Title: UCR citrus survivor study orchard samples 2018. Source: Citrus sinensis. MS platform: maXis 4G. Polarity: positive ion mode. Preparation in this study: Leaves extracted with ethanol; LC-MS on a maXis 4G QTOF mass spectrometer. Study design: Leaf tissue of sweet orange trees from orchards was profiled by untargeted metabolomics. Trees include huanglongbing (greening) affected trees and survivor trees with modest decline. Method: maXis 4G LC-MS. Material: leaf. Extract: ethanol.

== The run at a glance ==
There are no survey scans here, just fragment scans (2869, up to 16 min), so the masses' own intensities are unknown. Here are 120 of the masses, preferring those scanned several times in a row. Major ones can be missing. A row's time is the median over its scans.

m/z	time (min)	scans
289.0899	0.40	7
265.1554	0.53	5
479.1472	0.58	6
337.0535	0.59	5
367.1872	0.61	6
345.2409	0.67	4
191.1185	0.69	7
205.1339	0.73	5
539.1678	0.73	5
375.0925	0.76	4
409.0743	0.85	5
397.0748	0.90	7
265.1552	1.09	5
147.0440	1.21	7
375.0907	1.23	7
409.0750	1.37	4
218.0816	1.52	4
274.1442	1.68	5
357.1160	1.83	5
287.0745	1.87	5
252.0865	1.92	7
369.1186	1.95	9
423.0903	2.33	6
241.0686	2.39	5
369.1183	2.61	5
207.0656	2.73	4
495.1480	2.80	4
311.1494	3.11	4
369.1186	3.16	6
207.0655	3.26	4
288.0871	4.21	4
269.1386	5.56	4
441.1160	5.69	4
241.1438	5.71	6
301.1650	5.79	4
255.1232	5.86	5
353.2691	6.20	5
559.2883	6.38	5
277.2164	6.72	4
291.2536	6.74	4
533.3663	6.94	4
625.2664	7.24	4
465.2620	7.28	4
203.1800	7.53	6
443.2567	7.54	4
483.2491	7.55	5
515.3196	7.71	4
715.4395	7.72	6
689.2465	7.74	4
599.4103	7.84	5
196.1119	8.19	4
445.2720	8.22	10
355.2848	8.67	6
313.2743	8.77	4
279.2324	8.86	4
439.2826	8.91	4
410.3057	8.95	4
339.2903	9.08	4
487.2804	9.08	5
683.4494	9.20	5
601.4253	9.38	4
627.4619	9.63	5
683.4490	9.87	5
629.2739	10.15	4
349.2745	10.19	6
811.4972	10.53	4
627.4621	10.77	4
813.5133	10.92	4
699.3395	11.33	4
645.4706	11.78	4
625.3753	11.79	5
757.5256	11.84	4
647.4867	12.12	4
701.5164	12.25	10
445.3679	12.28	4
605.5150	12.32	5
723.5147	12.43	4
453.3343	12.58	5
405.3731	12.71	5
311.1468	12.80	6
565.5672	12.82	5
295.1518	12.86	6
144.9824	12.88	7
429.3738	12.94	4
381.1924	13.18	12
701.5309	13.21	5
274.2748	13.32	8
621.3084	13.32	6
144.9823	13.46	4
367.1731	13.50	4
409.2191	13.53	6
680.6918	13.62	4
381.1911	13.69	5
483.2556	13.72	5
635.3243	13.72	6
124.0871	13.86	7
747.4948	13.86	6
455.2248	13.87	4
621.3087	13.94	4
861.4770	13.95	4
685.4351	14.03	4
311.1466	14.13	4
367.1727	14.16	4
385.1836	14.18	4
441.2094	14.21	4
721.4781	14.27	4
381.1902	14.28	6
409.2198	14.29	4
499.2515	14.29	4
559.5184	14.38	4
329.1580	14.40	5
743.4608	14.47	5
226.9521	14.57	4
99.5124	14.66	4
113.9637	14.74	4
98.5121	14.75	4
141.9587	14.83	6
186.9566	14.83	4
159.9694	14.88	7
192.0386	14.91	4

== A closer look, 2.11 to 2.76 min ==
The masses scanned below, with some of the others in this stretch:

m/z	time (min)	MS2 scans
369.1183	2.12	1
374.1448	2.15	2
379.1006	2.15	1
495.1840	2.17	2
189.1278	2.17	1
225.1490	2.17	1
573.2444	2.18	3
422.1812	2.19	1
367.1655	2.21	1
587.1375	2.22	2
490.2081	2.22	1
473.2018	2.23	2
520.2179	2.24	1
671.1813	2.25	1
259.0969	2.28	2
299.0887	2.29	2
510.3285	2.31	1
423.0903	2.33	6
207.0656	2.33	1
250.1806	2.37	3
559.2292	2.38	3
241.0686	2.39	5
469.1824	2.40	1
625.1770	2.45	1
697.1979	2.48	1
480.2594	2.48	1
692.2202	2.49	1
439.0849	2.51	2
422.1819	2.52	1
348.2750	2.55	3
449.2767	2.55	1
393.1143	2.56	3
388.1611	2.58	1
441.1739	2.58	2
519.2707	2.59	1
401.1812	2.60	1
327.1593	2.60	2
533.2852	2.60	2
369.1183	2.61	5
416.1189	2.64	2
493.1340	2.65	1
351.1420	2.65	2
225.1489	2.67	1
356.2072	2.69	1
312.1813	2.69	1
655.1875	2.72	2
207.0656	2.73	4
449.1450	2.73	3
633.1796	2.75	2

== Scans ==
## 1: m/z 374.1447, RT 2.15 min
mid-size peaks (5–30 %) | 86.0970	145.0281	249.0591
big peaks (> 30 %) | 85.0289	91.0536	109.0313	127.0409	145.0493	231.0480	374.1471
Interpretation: Tentative composition C16H24NO9+. (p = 0.60).
Peak assignments:
374.1471: precursor
145.0493: C6H9O4+
145.0281: C9H5O2+
91.0536: C7H7+
85.0289: C4H5O2+

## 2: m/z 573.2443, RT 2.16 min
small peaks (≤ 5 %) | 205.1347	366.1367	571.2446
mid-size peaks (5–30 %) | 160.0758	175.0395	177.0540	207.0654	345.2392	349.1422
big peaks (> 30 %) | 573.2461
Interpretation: Tentative composition C29H37N2O10+. A better scan would help confirm this. (p = 0.73).
Peak assignments:
573.2461: precursor
207.0654: C11H11O4+
205.1347: C12H17N2O+
177.0540: C10H9O3+
175.0395: C10H7O3+
160.0758: C10H10NO+

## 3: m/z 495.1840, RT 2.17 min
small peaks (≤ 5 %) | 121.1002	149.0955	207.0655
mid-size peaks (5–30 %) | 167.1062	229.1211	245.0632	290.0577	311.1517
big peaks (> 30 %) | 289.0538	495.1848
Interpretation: C22H32NaO11+; most likely C22H32O11 as [M+Na]+. No structure assigned. (p = 0.93).
Peak assignments:
495.1848: precursor
289.0538: C9H14NaO9+
245.0632: C8H14NaO7+
207.0655: C11H11O4+
167.1062: C10H15O2+
149.0955: C10H13O+

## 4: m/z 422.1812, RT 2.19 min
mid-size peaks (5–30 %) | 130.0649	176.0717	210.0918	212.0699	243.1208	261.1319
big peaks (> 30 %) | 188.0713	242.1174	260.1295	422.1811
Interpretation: C21H28NO8+; most likely C21H27NO8 as [M+H]+. No structure assigned. (p = 0.92).
Peak assignments:
422.1811: precursor
242.1174: C15H16NO2+
212.0699: C13H10NO2+
210.0918: C14H12NO+
188.0713: C11H10NO2+
176.0717: C10H10NO2+
130.0649: C9H8N+
Possible structures for C21H27NO8 [M+H]+ (probability):
COc1c2c(nc3ccccc13)OC(C)(C)C(OC1OC(CO)C(O)C(O)C1O)C2 (in silico) 0.12
something else 0.88

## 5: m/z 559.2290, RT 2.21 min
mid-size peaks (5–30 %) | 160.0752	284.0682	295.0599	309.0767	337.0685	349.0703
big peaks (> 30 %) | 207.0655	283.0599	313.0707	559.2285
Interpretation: C28H35N2O10+; most likely C28H34N2O10 as [M+H]+. No structure assigned. A better scan would help confirm this. (p = 0.73).
Peak assignments:
559.2285: precursor
313.0707: C17H13O6+
309.0767: C18H13O5+
295.0599: C17H11O5+
284.0682: C16H12O5+•
283.0599: C16H11O5+
207.0655: C11H11O4+
160.0752: C10H10NO+
Possible structures for C28H34N2O10 [M+H]+ (probability):
CNCCc1c[nH]c2ccc(OC3OC(COC(=O)C=Cc4cc(OC)c(O)c(OC)c4)C(O)C(O)C3O)cc12 (in silico) 0.12
something else 0.88

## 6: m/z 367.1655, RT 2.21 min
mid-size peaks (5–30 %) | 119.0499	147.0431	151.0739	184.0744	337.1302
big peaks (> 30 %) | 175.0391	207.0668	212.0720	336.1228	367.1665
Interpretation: C21H23N2O4+; most likely C21H22N2O4 as [M+H]+. No structure assigned.

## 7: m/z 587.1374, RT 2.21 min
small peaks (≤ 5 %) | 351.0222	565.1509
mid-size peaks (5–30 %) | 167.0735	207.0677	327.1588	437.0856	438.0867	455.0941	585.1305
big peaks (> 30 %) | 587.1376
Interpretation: [M+Na]+ of C26H28O14; a weak lead is Isovitexin 2''-O-arabinoside, O=c1cc(-c2ccc(O)cc2)oc2cc(O)c(C3OC(CO)C(O)C(O)C3OC3OCC(O)C(O)C3O)c(O)c12 or something close to it.

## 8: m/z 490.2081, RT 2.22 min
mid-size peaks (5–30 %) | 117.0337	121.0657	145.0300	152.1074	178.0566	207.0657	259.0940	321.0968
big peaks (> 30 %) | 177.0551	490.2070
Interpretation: C25H32NO9+; most likely C25H31NO9 as [M+H]+. No structure assigned. (p = 0.92).
Peak assignments:
490.2070: precursor
321.0968: C16H17O7+
207.0657: C11H11O4+
177.0551: C10H9O3+
152.1074: C9H14NO+
121.0657: C8H9O+
117.0337: C8H5O+
Possible structures for C25H31NO9 [M+H]+ (probability):
CNCCc1ccc(OC2OC(COC(=O)C=Cc3ccc(O)c(OC)c3)C(O)C(O)C2O)cc1 (in silico) 0.23
something else 0.77

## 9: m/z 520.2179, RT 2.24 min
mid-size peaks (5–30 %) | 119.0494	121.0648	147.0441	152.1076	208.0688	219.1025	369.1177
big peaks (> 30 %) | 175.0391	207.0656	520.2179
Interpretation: C26H34NO10+; most likely C26H33NO10 as [M+H]+. No structure assigned. (p = 0.98).
Peak assignments:
520.2179: precursor
369.1177: C17H21O9+
219.1025: C13H15O3+
207.0656: C11H11O4+
175.0391: C10H7O3+
152.1076: C9H14NO+
147.0441: C9H7O2+
121.0648: C8H9O+
119.0494: C8H7O+
Possible structures for C26H33NO10 [M+H]+ (probability):
CNCCc1ccc(OC2OC(COC(=O)C=Cc3cc(OC)c(O)c(OC)c3)C(O)C(O)C2O)cc1 (in silico) 0.21
something else 0.79

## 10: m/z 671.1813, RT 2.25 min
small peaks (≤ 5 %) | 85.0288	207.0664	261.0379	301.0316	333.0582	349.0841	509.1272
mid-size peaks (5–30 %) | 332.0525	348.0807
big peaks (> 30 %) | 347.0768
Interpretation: C29H35O18+; most likely C29H34O18 as [M+H]+. No structure assigned. (p = 0.98).
Peak assignments:
347.0768: C17H15O8+
332.0525: C16H12O8+•
Possible structures for C29H34O18 [M+H]+ (probability):
COc1cc(-c2oc3cc(O)c(OC)c(O)c3c(=O)c2OC2OC(COC3OC(CO)C(O)C(O)C3O)C(O)C(O)C2O)ccc1O 0.08
Limocitrin 3-O-sophoroside, COc1cc(-c2oc3c(OC)c(O)cc(O)c3c(=O)c2OC2OC(CO)C(O)C(O)C2OC2OC(CO)C(O)C(O)C2O)ccc1O 0.03
COc1cc(-c2oc3c(OC)c(O)cc(O)c3c(=O)c2OC2OC(COC3OC(CO)C(O)C(O)C3O)C(O)C(O)C2O)ccc1O (in silico) 0.03
something else 0.86

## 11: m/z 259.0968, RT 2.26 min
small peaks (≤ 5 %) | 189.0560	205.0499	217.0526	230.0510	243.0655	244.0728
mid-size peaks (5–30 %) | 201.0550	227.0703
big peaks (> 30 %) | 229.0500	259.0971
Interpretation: Ion formula C15H15O4+; adduct and structure open. (p = 1.00).
Peak assignments:
259.0971: precursor
244.0728: C14H12O4+•
243.0655: C14H11O4+
229.0500: C13H9O4+
227.0703: C14H11O3+
205.0499: C11H9O4+
201.0550: C12H9O3+

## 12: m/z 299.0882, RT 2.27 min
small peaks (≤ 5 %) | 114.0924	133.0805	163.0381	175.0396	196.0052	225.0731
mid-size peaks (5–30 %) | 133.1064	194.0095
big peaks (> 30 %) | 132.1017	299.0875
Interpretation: C13H19N2O2S2+; most likely C13H18N2O2S2 as [M+H]+. No structure assigned. (p = 0.97). Class: Benzothiazoles.
Peak assignments:
299.0875: precursor
194.0095: C9H8NS2+
132.1017: C6H14NO2+
114.0924: C6H12NO+
Possible structures for C13H18N2O2S2 [M+H]+ (probability):
OCCN(CCO)CCSc1nc2ccccc2s1 (in silico) 0.21
something else 0.79

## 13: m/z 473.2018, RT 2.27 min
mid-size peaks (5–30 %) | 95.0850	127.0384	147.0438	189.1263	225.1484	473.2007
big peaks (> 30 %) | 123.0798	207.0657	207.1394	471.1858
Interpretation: Appears at about the same time as scan 3, and the two masses fit one molecule, C22H32O11, as [M+Na]+ there and [M+H]+ here. The ion is then C22H33O11+.

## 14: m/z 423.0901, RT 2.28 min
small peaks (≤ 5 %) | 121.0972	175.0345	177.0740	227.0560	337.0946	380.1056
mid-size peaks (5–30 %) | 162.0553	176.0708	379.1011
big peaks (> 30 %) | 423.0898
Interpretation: Tentative composition C17H20NaO11+. A better scan would help confirm this.

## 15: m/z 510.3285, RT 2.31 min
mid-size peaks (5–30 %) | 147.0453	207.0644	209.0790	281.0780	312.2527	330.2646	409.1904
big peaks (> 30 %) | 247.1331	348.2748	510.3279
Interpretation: Tentative composition C24H48NO10+.

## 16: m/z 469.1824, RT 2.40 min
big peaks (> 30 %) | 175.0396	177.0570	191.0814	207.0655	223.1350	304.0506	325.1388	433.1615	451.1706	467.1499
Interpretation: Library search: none. Formula: undetermined. Losses from the precursor: H2O to 451.1706, 2 H2O to 433.1615.

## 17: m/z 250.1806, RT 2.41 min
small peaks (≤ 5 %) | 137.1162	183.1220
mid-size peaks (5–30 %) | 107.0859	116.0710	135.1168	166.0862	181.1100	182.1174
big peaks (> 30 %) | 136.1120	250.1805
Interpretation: C15H24NO2+; most likely C15H23NO2 as [M+H]+. No structure assigned. (p = 0.97). Class: Carboxylic acids and derivatives.
Peak assignments:
250.1805: precursor
182.1174: C10H16NO2+
181.1100: C10H15NO2+•
166.0862: C9H12NO2+
136.1120: C9H14N+
135.1168: C10H15+
116.0710: C5H10NO2+
107.0859: C8H11+

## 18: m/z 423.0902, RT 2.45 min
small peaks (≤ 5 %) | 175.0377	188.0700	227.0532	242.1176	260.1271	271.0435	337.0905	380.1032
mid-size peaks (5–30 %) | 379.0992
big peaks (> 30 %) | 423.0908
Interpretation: C17H20NaO11+; most likely C17H20O11 as [M+Na]+. No structure assigned. (p = 0.98).
Peak assignments:
423.0908: precursor
379.0992: C16H20NaO9+
337.0905: C14H18NaO8+
271.0435: C9H12NaO8+
227.0532: C8H12NaO6+
175.0377: C8H8NaO3+

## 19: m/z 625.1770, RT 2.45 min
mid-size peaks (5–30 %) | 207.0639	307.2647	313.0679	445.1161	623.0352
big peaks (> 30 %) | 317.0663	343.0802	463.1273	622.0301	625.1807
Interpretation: Ion formula C28H33O16+; adduct and structure open.

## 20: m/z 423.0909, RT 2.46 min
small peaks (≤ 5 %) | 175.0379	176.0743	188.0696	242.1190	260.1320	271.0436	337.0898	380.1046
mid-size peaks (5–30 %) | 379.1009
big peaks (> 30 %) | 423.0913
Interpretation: C17H20NaO11+; most likely C17H20O11 as [M+Na]+. No structure assigned. (p = 0.98).
Peak assignments:
423.0913: precursor
379.1009: C16H20NaO9+
337.0898: C14H18NaO8+
271.0436: C9H12NaO8+

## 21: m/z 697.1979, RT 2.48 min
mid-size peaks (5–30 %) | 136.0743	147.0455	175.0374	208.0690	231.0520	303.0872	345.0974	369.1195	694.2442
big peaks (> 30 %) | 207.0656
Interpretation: Ion formula C31H37O18+; adduct and structure open. (p = 0.96).
Peak assignments:
369.1195: C17H21O9+
345.0974: C18H17O7+
303.0872: C16H15O6+
207.0656: C11H11O4+

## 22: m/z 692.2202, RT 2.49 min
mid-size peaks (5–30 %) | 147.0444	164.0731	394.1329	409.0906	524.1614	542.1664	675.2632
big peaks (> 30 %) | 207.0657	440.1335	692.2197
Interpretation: Tentative composition C32H38NO16+. (p = 0.60).
Peak assignments:
692.2197: precursor
542.1664: C27H28NO11+
524.1614: C20H30NO15+
440.1335: C23H22NO8+
409.0906: C22H17O8+
207.0657: C11H11O4+
147.0444: C9H7O2+

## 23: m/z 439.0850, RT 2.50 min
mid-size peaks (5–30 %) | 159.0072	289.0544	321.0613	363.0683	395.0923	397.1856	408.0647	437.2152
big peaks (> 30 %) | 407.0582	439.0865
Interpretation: C17H20NaO12+; most likely C17H20O12 as [M+Na]+. No structure assigned. (p = 0.95).
Peak assignments:
439.0865: precursor
407.0582: C16H16NaO11+
363.0683: C15H16NaO9+
321.0613: C15H13O8+
289.0544: C9H14NaO9+

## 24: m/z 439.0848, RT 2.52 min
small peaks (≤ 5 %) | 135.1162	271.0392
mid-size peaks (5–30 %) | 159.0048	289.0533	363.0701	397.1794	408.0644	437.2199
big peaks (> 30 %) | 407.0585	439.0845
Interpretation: C17H20NaO12+; most likely C17H20O12 as [M+Na]+. No structure assigned. (p = 0.95).
Peak assignments:
439.0845: precursor
407.0585: C16H16NaO11+
289.0533: C9H14NaO9+
159.0048: C7H4NaO3+
135.1162: C10H15+

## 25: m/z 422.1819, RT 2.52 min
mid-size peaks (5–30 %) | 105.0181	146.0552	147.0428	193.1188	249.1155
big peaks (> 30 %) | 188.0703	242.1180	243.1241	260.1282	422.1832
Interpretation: Tentative composition C21H28NO8+. (p = 0.82).
Peak assignments:
422.1832: precursor
260.1282: C15H18NO3+
242.1180: C15H16NO2+
188.0703: C11H10NO2+
105.0181: C3H5O4+

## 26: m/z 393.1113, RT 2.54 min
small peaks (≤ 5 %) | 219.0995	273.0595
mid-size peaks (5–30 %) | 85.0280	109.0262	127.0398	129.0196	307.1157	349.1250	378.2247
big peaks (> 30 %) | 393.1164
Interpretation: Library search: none. Formula: undetermined. By mass alone: 85.0280 C4H5O2+.

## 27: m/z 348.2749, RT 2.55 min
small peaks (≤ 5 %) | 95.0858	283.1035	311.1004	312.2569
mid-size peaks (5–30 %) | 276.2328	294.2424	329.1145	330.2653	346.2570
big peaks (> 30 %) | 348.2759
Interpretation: C18H38NO5+; most likely C18H37NO5 as [M+H]+. No structure assigned. (p = 0.93).
Peak assignments:
348.2759: precursor
330.2653: C18H36NO4+
294.2424: C18H32NO2+
276.2328: C18H30NO+
95.0858: C7H11+

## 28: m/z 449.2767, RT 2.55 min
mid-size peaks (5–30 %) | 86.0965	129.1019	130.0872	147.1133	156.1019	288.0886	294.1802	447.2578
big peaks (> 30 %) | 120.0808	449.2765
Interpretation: C23H37N4O5+; most likely C23H36N4O5 as [M+H]+. No structure assigned. (p = 0.95).
Peak assignments:
449.2765: precursor
156.1019: C8H14NO2+
147.1133: C6H15N2O2+
130.0872: C6H12NO2+
129.1019: C6H13N2O+
120.0808: C8H10N+
86.0965: C5H12N+
Possible structures for C23H36N4O5 [M+H]+ (probability):
CCC(C)C(NC(C)=O)C(=O)NC(Cc1ccccc1)C(=O)NC(CCCCN)C(=O)O (in silico) 0.12
CC(=O)NC(CC(C)C)C(=O)NC(Cc1ccccc1)C(=O)NC(CCCCN)C(=O)O (in silico) 0.08
something else 0.80

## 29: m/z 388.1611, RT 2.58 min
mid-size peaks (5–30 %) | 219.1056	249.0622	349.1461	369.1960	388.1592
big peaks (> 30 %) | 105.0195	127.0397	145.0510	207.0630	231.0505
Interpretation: Tentative composition C17H26NO9+. This ion alone may not settle the call.

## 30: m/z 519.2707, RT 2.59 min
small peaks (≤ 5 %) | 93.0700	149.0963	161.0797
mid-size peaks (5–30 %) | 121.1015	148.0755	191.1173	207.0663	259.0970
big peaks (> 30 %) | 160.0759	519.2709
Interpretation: C27H39N2O8+; most likely C27H38N2O8 as [M+H]+. No structure assigned. A better scan would help confirm this. (p = 0.72).
Peak assignments:
519.2709: precursor
259.0970: C15H15O4+
207.0663: C11H11O4+
191.1173: C11H15N2O+
160.0759: C10H10NO+
149.0963: C10H13O+
148.0755: C9H10NO+
121.1015: C9H13+
93.0700: C7H9+

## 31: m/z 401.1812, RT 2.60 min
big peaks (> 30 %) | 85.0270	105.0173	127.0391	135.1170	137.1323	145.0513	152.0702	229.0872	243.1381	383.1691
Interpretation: C19H29O9+; most likely C19H28O9 as [M+H]+. No structure assigned. (p = 0.72).
Peak assignments:
383.1691: C19H27O8+
243.1381: C16H19O2+
137.1323: C10H17+
135.1170: C10H15+
127.0391: C6H7O3+
105.0173: C3H5O4+

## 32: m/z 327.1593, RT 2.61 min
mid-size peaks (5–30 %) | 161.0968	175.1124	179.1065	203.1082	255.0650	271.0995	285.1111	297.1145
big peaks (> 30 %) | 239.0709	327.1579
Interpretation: C20H23O4+; most likely C20H22O4 as [M+H]+. No structure assigned. (p = 0.95).
Peak assignments:
327.1579: precursor
255.0650: C15H11O4+
239.0709: C15H11O3+
179.1065: C11H15O2+
175.1124: C12H15O+
161.0968: C11H13O+
Possible structures for C20H22O4 [M+H]+ (probability):
Dentatin, C=CC(C)(C)c1c2c(c(OC)c3ccc(=O)oc13)C=CC(C)(C)O2 0.14
C=CC(C)(C)c1c(OC)c2c(c3ccc(=O)oc13)OC(C)(C)C=C2 0.11
something else 0.75

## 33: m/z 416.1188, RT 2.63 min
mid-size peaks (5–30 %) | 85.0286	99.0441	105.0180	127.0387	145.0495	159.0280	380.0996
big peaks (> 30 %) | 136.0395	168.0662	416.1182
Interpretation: C17H22NO11+; most likely C17H21NO11 as [M+H]+. No structure assigned. (p = 0.97).
Peak assignments:
416.1182: precursor
168.0662: C8H10NO3+
159.0280: C6H7O5+
145.0495: C6H9O4+
136.0395: C7H6NO2+
127.0387: C6H7O3+
105.0180: C3H5O4+
99.0441: C5H7O2+
85.0286: C4H5O2+

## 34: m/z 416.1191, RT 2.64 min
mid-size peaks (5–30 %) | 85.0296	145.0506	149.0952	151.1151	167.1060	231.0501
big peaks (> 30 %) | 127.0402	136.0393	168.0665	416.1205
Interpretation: C17H22NO11+; most likely C17H21NO11 as [M+H]+. No structure assigned. (p = 0.97).
Peak assignments:
416.1205: precursor
231.0501: C9H11O7+
168.0665: C8H10NO3+
167.1060: C10H15O2+
145.0506: C6H9O4+
136.0393: C7H6NO2+

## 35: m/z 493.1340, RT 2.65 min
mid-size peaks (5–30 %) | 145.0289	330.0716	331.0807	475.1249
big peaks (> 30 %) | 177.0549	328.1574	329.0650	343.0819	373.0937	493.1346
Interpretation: Ion formula C23H25O12+; adduct and structure open. (p = 0.98).
Peak assignments:
493.1346: precursor
475.1249: C23H23O11+
343.0819: C18H15O7+
331.0807: C17H15O7+
329.0650: C17H13O7+
177.0549: C10H9O3+
145.0289: C9H5O2+

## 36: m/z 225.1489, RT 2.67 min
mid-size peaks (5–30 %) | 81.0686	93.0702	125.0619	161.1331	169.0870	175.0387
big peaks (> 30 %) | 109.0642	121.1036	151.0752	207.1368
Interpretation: Ion formula C13H21O3+; adduct and structure open.

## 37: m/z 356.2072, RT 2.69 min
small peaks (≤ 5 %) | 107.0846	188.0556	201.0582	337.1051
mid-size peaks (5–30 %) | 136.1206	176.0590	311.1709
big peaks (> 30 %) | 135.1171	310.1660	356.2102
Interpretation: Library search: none. Formula candidates: C18H30NO6+ 0.29. Losses from the precursor: C2H6O to 310.1660. By mass alone: 135.1171 C10H15+.

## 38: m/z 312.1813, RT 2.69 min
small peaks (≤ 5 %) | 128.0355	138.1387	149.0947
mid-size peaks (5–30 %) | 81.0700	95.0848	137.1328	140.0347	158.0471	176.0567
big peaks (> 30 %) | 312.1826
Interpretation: Tentative composition C16H26NO5+. A better scan would help confirm this. (p = 0.82).
Peak assignments:
312.1826: precursor
140.0347: C6H6NO3+
137.1328: C10H17+
95.0848: C7H11+
81.0700: C6H9+

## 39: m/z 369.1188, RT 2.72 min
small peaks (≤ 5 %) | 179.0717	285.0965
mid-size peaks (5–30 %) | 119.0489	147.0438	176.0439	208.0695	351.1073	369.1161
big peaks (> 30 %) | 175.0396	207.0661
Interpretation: Ion formula C17H21O9+; adduct and structure open. (p = 1.00). Class: Cinnamic acids and derivatives.
Peak assignments:
369.1161: precursor
351.1073: C17H19O8+
207.0661: C11H11O4+
175.0396: C10H7O3+
147.0438: C9H7O2+
119.0489: C8H7O+

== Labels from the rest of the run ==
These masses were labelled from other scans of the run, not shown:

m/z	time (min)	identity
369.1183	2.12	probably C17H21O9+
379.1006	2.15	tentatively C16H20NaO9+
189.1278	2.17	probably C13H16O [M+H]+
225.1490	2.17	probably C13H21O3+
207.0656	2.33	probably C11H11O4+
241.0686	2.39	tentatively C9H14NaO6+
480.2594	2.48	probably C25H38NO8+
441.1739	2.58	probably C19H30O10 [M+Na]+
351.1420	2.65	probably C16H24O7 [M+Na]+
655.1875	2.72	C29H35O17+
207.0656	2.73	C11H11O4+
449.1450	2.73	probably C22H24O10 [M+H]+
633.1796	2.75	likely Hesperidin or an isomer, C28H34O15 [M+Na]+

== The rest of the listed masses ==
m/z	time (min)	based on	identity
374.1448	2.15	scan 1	tentatively C16H24NO9+
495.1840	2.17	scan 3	probably C22H32O11 [M+Na]+
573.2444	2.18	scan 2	tentatively C29H37N2O10+
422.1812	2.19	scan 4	probably C21H27NO8 [M+H]+
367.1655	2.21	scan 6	probably C21H22N2O4 [M+H]+
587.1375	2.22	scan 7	tentatively Isovitexin 2''-O-arabinoside or an isomer, C26H28O14 [M+Na]+
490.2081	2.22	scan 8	probably C25H31NO9 [M+H]+
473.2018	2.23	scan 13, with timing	probably [M+H]+ of the molecule that gives 495.1840 (C22H32O11)
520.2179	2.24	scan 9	probably C26H33NO10 [M+H]+
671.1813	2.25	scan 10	probably C29H34O18 [M+H]+
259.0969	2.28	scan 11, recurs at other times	C15H15O4+ (perhaps background, or a peak's tail)
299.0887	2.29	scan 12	probably C13H18N2O2S2 [M+H]+
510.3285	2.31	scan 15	tentatively C24H48NO10+
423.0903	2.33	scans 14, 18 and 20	probably C17H20O11 [M+Na]+
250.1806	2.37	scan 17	probably C15H23NO2 [M+H]+
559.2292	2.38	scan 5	probably C28H34N2O10 [M+H]+
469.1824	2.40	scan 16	no label
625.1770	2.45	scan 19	probably C28H33O16+
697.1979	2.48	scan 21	C31H37O18+
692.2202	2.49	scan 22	tentatively C32H38NO16+
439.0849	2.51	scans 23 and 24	probably C17H20O12 [M+Na]+
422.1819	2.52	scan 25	tentatively C21H28NO8+
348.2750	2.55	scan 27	probably C18H37NO5 [M+H]+
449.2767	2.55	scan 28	probably C23H36N4O5 [M+H]+
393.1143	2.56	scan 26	no label
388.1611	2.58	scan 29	tentatively C17H26NO9+
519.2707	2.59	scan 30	probably C27H38N2O8 [M+H]+
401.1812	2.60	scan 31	probably C19H28O9 [M+H]+
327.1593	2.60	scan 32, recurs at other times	probably C20H22O4 [M+H]+ (perhaps background, or a peak's tail)
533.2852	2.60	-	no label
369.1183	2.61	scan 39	C17H21O9+
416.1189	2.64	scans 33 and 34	probably C17H21NO11 [M+H]+
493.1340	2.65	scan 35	C23H25O12+
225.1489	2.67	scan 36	probably C13H21O3+
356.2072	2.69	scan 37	no label
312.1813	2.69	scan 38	tentatively C16H26NO5+

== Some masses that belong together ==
- At 2.17 min, 2 masses probably come from one molecule, C22H32O11: 495.1840 [M+Na]+ and 473.2018 [M+H]+.